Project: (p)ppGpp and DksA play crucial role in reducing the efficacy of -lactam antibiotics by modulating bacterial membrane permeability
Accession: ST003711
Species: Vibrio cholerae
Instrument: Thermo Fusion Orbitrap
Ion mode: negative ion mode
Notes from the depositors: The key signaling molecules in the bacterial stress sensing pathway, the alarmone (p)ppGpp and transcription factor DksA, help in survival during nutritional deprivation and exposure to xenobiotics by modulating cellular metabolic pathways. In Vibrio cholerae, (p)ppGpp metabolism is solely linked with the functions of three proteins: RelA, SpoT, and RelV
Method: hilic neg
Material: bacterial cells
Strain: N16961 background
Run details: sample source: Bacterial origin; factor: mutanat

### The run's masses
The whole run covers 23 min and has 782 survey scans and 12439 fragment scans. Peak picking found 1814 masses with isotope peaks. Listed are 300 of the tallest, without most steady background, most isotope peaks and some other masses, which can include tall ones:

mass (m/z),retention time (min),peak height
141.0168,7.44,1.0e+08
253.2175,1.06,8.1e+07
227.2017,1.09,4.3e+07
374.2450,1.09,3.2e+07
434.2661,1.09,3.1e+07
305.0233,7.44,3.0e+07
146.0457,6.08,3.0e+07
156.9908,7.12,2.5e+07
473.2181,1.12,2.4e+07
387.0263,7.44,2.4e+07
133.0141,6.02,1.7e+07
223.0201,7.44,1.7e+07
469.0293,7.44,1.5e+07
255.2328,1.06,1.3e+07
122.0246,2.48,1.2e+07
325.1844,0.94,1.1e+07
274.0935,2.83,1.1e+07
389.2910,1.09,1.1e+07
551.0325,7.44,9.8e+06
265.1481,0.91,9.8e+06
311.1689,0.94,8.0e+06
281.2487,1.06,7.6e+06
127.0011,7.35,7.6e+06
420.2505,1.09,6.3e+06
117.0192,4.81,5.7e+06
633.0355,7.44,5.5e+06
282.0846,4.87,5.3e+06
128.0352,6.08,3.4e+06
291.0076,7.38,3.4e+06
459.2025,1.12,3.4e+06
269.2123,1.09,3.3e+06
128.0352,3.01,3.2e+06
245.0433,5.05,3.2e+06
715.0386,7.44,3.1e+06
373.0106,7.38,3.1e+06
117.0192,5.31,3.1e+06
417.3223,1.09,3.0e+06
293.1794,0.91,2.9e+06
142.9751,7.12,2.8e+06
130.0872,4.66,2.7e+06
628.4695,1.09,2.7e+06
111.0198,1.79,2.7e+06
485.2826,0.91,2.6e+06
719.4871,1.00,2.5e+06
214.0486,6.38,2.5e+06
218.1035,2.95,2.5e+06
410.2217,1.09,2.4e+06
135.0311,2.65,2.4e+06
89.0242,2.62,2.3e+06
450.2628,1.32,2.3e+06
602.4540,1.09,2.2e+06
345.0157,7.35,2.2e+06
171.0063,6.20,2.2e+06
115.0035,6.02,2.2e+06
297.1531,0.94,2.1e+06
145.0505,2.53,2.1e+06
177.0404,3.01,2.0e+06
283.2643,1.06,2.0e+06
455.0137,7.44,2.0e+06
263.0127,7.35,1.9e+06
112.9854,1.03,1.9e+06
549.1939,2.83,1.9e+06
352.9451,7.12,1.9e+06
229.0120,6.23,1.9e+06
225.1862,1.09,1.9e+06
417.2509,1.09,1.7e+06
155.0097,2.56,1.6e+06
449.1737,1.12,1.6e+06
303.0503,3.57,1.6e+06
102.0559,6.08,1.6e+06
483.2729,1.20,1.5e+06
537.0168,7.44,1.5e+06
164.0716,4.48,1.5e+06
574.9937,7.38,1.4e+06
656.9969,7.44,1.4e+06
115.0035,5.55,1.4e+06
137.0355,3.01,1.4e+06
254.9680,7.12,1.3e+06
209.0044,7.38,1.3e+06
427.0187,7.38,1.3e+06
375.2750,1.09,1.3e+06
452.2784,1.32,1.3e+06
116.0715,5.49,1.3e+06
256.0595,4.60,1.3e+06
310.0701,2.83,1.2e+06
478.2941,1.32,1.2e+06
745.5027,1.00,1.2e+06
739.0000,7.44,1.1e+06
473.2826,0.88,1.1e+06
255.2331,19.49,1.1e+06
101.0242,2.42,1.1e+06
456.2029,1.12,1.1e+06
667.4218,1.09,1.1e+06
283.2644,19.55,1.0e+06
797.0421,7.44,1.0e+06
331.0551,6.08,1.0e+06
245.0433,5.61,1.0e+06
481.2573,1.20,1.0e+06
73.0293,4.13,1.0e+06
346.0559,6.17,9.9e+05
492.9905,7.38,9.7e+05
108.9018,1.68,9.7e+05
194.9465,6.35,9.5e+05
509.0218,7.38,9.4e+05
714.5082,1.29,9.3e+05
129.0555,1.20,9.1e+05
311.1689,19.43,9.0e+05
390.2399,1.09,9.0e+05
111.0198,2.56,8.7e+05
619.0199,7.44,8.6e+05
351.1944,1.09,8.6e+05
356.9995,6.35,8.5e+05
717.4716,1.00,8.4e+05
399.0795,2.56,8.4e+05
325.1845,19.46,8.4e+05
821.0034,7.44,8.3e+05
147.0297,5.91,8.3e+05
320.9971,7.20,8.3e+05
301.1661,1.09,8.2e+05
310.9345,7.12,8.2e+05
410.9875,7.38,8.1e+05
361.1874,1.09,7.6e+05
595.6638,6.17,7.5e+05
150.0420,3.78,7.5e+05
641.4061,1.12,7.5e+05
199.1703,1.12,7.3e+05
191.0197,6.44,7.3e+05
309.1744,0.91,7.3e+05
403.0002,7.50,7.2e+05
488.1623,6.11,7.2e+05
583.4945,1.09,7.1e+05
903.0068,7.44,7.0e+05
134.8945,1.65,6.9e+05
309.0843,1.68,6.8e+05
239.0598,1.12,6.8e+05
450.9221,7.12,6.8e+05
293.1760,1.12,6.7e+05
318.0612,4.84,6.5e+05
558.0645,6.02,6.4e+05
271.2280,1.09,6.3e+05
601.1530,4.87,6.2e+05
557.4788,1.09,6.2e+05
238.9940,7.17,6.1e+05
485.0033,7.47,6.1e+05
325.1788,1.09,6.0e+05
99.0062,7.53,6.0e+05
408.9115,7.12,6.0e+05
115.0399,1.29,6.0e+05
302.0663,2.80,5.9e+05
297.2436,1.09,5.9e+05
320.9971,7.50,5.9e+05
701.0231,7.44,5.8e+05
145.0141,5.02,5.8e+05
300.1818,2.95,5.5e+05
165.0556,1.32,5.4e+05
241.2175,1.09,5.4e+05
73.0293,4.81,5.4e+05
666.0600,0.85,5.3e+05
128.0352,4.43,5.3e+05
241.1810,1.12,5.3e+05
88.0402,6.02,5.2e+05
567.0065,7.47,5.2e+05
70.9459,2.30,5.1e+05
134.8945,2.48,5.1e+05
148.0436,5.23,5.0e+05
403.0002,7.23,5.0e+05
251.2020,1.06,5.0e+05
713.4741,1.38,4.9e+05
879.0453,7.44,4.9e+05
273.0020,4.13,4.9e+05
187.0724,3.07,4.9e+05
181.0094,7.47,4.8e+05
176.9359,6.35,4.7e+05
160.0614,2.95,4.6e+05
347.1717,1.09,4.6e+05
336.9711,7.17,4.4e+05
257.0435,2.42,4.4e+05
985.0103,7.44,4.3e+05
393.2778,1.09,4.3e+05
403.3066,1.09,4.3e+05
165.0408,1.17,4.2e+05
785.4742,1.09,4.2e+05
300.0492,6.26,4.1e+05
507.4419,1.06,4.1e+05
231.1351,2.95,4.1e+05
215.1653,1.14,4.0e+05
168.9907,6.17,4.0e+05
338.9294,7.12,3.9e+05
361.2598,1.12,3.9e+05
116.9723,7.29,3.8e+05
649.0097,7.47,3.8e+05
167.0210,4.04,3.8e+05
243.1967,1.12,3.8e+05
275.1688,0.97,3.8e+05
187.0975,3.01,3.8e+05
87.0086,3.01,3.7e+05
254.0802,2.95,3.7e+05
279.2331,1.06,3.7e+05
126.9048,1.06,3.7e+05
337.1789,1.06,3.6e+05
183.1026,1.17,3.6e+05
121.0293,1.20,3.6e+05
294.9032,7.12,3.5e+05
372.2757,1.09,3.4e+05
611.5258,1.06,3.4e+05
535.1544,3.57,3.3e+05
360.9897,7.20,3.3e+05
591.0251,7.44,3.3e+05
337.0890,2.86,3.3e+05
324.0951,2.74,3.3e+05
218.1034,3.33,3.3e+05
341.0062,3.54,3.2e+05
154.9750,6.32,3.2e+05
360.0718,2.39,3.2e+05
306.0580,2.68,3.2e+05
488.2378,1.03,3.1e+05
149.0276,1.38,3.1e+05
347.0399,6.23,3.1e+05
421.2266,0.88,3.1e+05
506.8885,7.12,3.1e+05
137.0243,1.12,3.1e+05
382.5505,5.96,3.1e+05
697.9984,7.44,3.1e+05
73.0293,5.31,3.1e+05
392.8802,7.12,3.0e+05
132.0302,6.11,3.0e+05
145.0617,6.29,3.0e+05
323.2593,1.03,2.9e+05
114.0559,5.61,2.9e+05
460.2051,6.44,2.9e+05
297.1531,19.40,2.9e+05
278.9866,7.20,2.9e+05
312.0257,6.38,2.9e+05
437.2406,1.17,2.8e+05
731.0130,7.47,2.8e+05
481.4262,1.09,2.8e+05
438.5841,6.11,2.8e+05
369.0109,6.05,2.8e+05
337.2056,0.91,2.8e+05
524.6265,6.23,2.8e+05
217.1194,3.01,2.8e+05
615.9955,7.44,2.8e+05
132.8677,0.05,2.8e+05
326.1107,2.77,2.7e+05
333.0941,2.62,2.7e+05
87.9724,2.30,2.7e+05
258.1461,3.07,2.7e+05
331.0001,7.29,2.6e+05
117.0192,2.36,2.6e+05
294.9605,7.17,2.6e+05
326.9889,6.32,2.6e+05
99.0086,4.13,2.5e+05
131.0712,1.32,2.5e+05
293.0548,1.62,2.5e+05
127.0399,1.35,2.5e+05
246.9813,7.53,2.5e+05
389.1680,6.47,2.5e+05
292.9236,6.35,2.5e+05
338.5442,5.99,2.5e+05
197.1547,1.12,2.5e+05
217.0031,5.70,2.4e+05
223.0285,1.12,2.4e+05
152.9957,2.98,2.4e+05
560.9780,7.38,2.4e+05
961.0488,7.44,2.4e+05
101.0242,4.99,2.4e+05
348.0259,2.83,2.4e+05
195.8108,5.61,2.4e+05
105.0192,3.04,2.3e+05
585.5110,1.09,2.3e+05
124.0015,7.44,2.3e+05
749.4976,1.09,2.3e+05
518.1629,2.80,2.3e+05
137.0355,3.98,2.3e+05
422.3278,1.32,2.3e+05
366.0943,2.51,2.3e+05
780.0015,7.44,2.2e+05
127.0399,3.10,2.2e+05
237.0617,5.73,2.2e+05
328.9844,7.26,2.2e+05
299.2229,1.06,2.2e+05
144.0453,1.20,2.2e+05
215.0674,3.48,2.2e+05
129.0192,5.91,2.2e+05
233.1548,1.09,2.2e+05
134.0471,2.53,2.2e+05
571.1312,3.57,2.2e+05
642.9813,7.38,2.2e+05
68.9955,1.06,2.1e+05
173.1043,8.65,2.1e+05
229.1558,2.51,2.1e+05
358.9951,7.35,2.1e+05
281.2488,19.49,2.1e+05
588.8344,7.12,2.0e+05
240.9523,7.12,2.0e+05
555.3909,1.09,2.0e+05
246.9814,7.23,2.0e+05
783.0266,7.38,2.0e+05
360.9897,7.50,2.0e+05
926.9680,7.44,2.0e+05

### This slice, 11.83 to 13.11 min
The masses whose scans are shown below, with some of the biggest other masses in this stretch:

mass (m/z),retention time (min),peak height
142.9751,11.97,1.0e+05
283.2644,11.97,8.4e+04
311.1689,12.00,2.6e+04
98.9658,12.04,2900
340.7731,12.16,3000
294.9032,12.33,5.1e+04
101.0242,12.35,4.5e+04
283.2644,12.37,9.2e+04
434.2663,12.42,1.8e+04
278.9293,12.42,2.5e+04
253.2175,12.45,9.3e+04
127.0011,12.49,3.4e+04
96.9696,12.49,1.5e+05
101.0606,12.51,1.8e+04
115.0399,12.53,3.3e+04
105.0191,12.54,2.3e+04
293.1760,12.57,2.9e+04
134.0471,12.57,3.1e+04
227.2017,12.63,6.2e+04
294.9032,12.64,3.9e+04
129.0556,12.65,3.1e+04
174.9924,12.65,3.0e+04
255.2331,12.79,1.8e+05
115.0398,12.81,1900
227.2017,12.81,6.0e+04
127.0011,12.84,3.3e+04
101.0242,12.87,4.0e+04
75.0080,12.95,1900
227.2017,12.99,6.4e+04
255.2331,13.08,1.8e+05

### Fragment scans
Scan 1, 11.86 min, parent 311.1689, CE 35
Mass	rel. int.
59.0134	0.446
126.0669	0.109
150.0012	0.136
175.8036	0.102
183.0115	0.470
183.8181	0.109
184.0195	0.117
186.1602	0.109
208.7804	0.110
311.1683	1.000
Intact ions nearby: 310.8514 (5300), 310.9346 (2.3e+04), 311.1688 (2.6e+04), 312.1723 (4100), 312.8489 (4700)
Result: Best ion formula, uncertain: C17H27O3S-. This scan alone may not settle the call. The spectrum may be mixed.
Ranked candidates for C17H28O3S [M-H]-: 4-undecan-3-ylbenzenesulfonic acid, CCCCCCCCC(CC)c1ccc(S(=O)(=O)O)cc1: 0.06 | 4-undecylbenzenesulfonic acid, CCCCCCCCCCCc1ccc(S(=O)(=O)O)cc1: 0.04 | C11-LAS, CCCCCCC(CCCC)c1ccc(S(=O)(=O)O)cc1: 0.03 | not listed: 0.87

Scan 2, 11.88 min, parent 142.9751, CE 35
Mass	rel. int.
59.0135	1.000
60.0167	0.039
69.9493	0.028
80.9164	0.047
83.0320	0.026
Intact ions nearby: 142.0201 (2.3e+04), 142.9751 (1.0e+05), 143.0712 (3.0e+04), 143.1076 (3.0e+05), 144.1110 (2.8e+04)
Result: Best ion formula, uncertain: C2H4ClO5-. This ion alone may not settle the call. The spectrum may be mixed.

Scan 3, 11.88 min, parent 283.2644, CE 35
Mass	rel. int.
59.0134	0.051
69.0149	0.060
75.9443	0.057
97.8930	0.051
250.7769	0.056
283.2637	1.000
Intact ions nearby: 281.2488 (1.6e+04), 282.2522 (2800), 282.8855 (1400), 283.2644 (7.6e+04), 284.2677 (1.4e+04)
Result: Best ion formula, uncertain: C18H35O2-.

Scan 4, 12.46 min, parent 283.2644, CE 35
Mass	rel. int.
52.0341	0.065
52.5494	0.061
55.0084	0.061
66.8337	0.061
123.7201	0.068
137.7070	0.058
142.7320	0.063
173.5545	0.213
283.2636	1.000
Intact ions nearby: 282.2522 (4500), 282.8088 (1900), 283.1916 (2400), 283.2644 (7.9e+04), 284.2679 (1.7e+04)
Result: Best ion formula, uncertain: C18H35O2-. This scan alone may not settle the call.

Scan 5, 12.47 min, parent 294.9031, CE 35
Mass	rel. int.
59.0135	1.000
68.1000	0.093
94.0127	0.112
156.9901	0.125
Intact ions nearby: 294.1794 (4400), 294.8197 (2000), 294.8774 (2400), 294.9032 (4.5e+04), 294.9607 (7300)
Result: Reads as salt cluster ion (C4H6O8ClK2-). This scan alone may not settle the call.

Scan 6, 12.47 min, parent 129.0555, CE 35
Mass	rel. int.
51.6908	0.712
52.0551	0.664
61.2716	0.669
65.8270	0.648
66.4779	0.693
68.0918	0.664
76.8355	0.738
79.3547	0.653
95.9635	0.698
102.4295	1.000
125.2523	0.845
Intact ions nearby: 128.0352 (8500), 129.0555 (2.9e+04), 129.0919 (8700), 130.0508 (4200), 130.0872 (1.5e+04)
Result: Best ion formula, uncertain: C6H9O3-. Much of the strong signal is not assigned to this ion.

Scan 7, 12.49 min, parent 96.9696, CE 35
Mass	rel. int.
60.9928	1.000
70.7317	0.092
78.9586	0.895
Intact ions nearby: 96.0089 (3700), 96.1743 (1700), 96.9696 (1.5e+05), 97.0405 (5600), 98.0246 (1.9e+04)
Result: Precursor loses H2O to 78.9586, HCl to 60.9928. CH2ClO3-; most likely CH3ClO3 as [M-H]-. No structure assigned. This scan alone may not settle the call.
Ranked candidates: chloromethanetriol, OC(O)(O)Cl as [M-H]-: 0.21 | Carbonic acid, O=C(O)O as [M+Cl]-: 0.06 | not listed: 0.73

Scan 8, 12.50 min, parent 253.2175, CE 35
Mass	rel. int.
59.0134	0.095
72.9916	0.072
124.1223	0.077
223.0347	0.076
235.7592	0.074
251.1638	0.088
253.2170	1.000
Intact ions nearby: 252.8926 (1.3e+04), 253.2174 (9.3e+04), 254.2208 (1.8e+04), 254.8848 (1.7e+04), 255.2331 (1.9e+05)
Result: Best ion formula, uncertain: C16H29O2-.

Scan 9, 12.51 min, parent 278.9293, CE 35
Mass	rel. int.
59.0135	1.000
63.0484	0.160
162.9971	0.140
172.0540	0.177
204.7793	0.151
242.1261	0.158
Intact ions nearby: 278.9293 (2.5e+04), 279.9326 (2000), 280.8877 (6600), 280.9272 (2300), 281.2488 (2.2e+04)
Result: Reads as salt cluster ion (C4H6O8ClNaK-). This scan alone may not settle the call.

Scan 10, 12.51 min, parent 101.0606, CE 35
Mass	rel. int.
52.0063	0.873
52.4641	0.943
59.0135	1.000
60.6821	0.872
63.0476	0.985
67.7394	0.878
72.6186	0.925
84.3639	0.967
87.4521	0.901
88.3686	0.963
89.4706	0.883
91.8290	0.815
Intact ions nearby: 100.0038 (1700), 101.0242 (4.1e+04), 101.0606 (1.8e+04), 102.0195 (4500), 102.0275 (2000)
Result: Precursor loses C3H6 to 59.0135. C5H9O2-; most likely C5H10O2 as [M-H]-. No structure assigned. Much of the strong signal is not assigned to this ion. The spectrum may be mixed.

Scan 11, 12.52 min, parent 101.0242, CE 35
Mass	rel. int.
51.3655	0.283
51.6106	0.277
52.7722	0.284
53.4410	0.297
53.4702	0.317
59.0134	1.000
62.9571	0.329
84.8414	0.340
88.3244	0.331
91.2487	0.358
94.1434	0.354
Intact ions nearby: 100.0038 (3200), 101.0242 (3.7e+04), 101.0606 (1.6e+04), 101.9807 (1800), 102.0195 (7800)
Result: Precursor loses C2H2O to 59.0134. Composition C4H5O3-; not identified further. This scan alone may not settle the call. Much of the strong signal is not assigned to this ion.

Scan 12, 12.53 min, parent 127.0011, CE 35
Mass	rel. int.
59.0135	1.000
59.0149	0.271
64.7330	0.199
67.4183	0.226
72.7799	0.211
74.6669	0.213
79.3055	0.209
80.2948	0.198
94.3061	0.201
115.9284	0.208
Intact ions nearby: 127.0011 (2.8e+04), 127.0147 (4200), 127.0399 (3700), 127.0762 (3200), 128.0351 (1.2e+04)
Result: Composition C3H4NaO4-; not identified further. This ion alone may not settle the call. Much of the strong signal is not assigned to this ion.

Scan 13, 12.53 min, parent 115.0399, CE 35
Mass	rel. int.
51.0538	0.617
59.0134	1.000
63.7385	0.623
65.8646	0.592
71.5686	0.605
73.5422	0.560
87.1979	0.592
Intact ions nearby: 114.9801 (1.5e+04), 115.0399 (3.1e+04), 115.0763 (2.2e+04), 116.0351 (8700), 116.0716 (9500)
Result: Composition C5H7O3-; not identified further. This scan alone may not settle the call. Much of the strong signal is not assigned to this ion. The spectrum may be mixed.

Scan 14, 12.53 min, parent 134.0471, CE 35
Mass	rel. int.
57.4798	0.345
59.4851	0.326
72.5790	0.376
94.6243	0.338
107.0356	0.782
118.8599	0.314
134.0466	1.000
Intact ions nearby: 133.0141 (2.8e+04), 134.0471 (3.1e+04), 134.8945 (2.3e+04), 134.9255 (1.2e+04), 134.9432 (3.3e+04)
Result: Precursor loses HCN to 107.0356. Composition C5H4N5-; not identified further. This scan alone may not settle the call.

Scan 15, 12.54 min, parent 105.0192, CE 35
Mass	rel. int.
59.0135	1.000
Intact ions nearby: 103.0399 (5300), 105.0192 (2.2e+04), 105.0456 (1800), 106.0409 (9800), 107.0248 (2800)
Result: Precursor loses CH2O2 to 59.0135. Composition C3H5O4-; not identified further. This scan alone may not settle the call.

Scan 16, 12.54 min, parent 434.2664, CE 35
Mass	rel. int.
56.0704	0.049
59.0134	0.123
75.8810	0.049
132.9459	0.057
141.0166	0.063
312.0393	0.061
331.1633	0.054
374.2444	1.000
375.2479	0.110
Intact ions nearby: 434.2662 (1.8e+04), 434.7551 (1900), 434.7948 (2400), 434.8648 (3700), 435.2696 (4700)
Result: Precursor loses C2H4O2 to 374.2444. C23H36N3O5-; most likely C21H33N3O3 as [M+CH3COO]-. No structure assigned.

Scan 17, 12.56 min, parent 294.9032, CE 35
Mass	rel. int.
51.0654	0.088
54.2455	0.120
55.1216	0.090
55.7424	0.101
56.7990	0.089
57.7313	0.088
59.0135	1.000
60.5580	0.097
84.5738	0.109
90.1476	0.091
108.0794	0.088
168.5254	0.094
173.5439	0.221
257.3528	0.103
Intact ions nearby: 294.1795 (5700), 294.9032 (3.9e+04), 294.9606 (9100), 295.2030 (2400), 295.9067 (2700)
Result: Reads as salt cluster ion (C4H6O8ClK2-). This scan alone may not settle the call.

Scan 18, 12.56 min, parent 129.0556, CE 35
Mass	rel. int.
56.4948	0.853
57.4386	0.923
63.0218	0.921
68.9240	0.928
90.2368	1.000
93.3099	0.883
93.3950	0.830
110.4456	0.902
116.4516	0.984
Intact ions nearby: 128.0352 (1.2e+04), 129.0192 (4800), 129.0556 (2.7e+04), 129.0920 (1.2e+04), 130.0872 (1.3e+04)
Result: Best ion formula, uncertain: C6H9O3-. This scan alone may not settle the call. Much of the strong signal is not assigned to this ion.

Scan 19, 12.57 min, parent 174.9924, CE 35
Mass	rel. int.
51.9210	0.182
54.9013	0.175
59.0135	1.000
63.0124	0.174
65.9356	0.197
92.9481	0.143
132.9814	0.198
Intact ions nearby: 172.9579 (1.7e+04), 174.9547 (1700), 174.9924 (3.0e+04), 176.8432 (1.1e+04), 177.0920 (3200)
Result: Precursor loses C2H2O to 132.9814. Formula: undetermined. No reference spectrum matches.

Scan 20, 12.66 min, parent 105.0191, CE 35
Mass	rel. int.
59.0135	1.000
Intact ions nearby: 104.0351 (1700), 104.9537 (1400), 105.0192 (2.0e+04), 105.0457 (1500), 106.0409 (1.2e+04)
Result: Composition C3H5O4-; not identified further.

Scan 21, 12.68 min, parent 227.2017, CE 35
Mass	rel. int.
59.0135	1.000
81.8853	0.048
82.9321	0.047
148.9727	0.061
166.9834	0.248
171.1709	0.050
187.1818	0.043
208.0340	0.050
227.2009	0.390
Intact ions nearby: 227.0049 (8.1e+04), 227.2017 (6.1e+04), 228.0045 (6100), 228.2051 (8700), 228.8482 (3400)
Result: C14H27O2-; most likely C14H28O2 as [M-H]-. No structure assigned.
Ranked candidates for C14H28O2 [M-H]-: Dodecyl acetate, CCCCCCCCCCCCOC(C)=O: 0.11 | Myristic acid, CCCCCCCCCCCCCC(=O)O: 0.10 | not listed: 0.79

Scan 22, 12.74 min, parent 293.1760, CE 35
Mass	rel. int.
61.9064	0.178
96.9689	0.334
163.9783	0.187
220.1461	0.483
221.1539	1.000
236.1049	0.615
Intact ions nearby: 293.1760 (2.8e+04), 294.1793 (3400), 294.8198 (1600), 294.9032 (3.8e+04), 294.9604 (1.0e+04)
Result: Composition C17H25O4-; not identified further.

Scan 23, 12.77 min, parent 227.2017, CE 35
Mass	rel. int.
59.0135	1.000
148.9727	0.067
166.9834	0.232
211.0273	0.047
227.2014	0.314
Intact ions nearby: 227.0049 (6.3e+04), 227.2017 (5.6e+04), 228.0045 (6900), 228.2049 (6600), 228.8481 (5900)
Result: C14H27O2-; most likely C14H28O2 as [M-H]-. No structure assigned. Likely class: Fatty Acyls.
Ranked candidates for C14H28O2 [M-H]-: Dodecyl acetate, CCCCCCCCCCCCOC(C)=O: 0.11 | Myristic acid, CCCCCCCCCCCCCC(=O)O: 0.10 | not listed: 0.79

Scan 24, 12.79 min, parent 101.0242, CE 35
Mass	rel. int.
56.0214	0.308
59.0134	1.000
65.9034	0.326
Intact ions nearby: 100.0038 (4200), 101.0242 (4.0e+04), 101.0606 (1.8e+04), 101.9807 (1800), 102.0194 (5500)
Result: Composition C4H5O3-; not identified further.

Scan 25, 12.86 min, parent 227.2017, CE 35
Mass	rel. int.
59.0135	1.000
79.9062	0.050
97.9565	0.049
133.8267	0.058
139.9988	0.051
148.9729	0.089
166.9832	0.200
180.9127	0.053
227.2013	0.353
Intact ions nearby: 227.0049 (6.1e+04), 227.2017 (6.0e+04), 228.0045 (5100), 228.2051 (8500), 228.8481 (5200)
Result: C14H27O2-; most likely C14H28O2 as [M-H]-. No structure assigned.
Ranked candidates for C14H28O2 [M-H]-: Dodecyl acetate, CCCCCCCCCCCCOC(C)=O: 0.11 | Myristic acid, CCCCCCCCCCCCCC(=O)O: 0.10 | not listed: 0.79

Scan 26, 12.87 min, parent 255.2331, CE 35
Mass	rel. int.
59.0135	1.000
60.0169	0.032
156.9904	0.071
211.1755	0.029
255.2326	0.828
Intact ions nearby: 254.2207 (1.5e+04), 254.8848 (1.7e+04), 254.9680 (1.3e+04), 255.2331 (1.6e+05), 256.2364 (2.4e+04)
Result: C16H31O2-; most likely C16H32O2 as [M-H]-. No structure assigned. Likely class: Fatty Acyls.

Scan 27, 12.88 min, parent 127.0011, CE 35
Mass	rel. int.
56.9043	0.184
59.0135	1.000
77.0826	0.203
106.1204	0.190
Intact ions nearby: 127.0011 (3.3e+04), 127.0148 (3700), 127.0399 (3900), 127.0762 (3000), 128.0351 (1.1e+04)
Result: Composition C3H4NaO4-; not identified further. This ion alone may not settle the call.

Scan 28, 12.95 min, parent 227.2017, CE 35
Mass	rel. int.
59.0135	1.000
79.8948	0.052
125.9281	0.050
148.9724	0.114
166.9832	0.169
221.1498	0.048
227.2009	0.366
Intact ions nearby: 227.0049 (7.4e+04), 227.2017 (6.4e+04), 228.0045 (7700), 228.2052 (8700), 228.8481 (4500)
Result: C14H27O2-; most likely C14H28O2 as [M-H]-. No structure assigned. Likely class: Fatty Acyls.
Ranked candidates for C14H28O2 [M-H]-: Dodecyl acetate, CCCCCCCCCCCCOC(C)=O: 0.11 | Myristic acid, CCCCCCCCCCCCCC(=O)O: 0.10 | not listed: 0.79

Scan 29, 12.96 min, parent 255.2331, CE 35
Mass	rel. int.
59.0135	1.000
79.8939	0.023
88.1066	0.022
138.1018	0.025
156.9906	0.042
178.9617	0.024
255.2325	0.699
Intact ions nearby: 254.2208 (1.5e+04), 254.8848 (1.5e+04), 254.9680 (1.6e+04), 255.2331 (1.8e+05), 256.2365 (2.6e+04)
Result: Composition C16H31O2-; not identified further.
Ranked candidates for C16H32O2 [M-H]-: Tetradecyl acetate, CCCCCCCCCCCCCCOC(C)=O: 0.15 | tetradecan-2-yl acetate, CCCCCCCCCCCCC(C)OC(C)=O: 0.04 | tetradecan-7-yl acetate, CCCCCCCC(CCCCCC)OC(C)=O: 0.04 | tetradecan-6-yl acetate, CCCCCCCCC(CCCCC)OC(C)=O: 0.03 | not listed: 0.74

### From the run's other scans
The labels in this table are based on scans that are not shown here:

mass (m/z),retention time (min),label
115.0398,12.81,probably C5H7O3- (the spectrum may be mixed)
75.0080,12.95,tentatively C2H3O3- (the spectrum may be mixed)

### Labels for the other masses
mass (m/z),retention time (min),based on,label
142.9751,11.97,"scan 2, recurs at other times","tentatively C2H4ClO5- (the spectrum may be mixed) (perhaps background, or a peak's tail)"
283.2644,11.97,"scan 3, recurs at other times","tentatively C18H35O2- (perhaps background, or a peak's tail)"
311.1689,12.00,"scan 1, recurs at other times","tentatively C17H27O3S- (the spectrum may be mixed) (perhaps background, or a peak's tail)"
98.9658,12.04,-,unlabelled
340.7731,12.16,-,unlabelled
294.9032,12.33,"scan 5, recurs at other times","probably a salt cluster ion (perhaps background, or a peak's tail)"
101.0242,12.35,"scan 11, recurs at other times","probably C4H5O3- (the spectrum may be mixed) (perhaps background, or a peak's tail)"
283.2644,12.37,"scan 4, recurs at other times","tentatively C18H35O2- (perhaps background, or a peak's tail)"
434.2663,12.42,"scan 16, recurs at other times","probably C21H33N3O3 [M+CH3COO]- (perhaps background, or a peak's tail)"
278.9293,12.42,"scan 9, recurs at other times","probably a salt cluster ion (perhaps background, or a peak's tail)"
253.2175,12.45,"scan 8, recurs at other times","tentatively C16H29O2- (perhaps background, or a peak's tail)"
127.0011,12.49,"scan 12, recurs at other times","probably C3H4NaO4- (the spectrum may be mixed) (perhaps background, or a peak's tail)"
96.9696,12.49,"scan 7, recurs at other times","probably CH3ClO3 [M-H]- (perhaps background, or a peak's tail)"
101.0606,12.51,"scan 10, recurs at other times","probably C5H10O2 [M-H]- (the spectrum may be mixed) (perhaps background, or a peak's tail)"
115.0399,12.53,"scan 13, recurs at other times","probably C5H7O3- (the spectrum may be mixed) (perhaps background, or a peak's tail)"
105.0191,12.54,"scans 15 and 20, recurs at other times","probably C3H5O4- (perhaps background, or a peak's tail)"
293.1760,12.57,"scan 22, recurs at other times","C17H25O4- (perhaps background, or a peak's tail)"
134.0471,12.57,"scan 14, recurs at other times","probably C5H4N5- (perhaps background, or a peak's tail)"
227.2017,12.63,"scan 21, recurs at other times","probably C14H28O2 [M-H]- (perhaps background, or a peak's tail)"
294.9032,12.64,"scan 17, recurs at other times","probably a salt cluster ion (perhaps background, or a peak's tail)"
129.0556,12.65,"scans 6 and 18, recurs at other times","tentatively C6H9O3- (the spectrum may be mixed) (perhaps background, or a peak's tail)"
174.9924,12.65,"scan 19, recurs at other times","unlabelled (perhaps background, or a peak's tail)"
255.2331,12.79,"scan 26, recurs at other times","probably C16H32O2 [M-H]- (perhaps background, or a peak's tail)"
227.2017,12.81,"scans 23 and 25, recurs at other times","probably C14H28O2 [M-H]- (perhaps background, or a peak's tail)"
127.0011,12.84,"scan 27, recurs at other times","probably C3H4NaO4- (perhaps background, or a peak's tail)"
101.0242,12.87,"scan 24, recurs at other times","C4H5O3- (perhaps background, or a peak's tail)"
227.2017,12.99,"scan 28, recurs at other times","probably C14H28O2 [M-H]- (perhaps background, or a peak's tail)"
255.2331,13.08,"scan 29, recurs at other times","C16H31O2- (perhaps background, or a peak's tail)"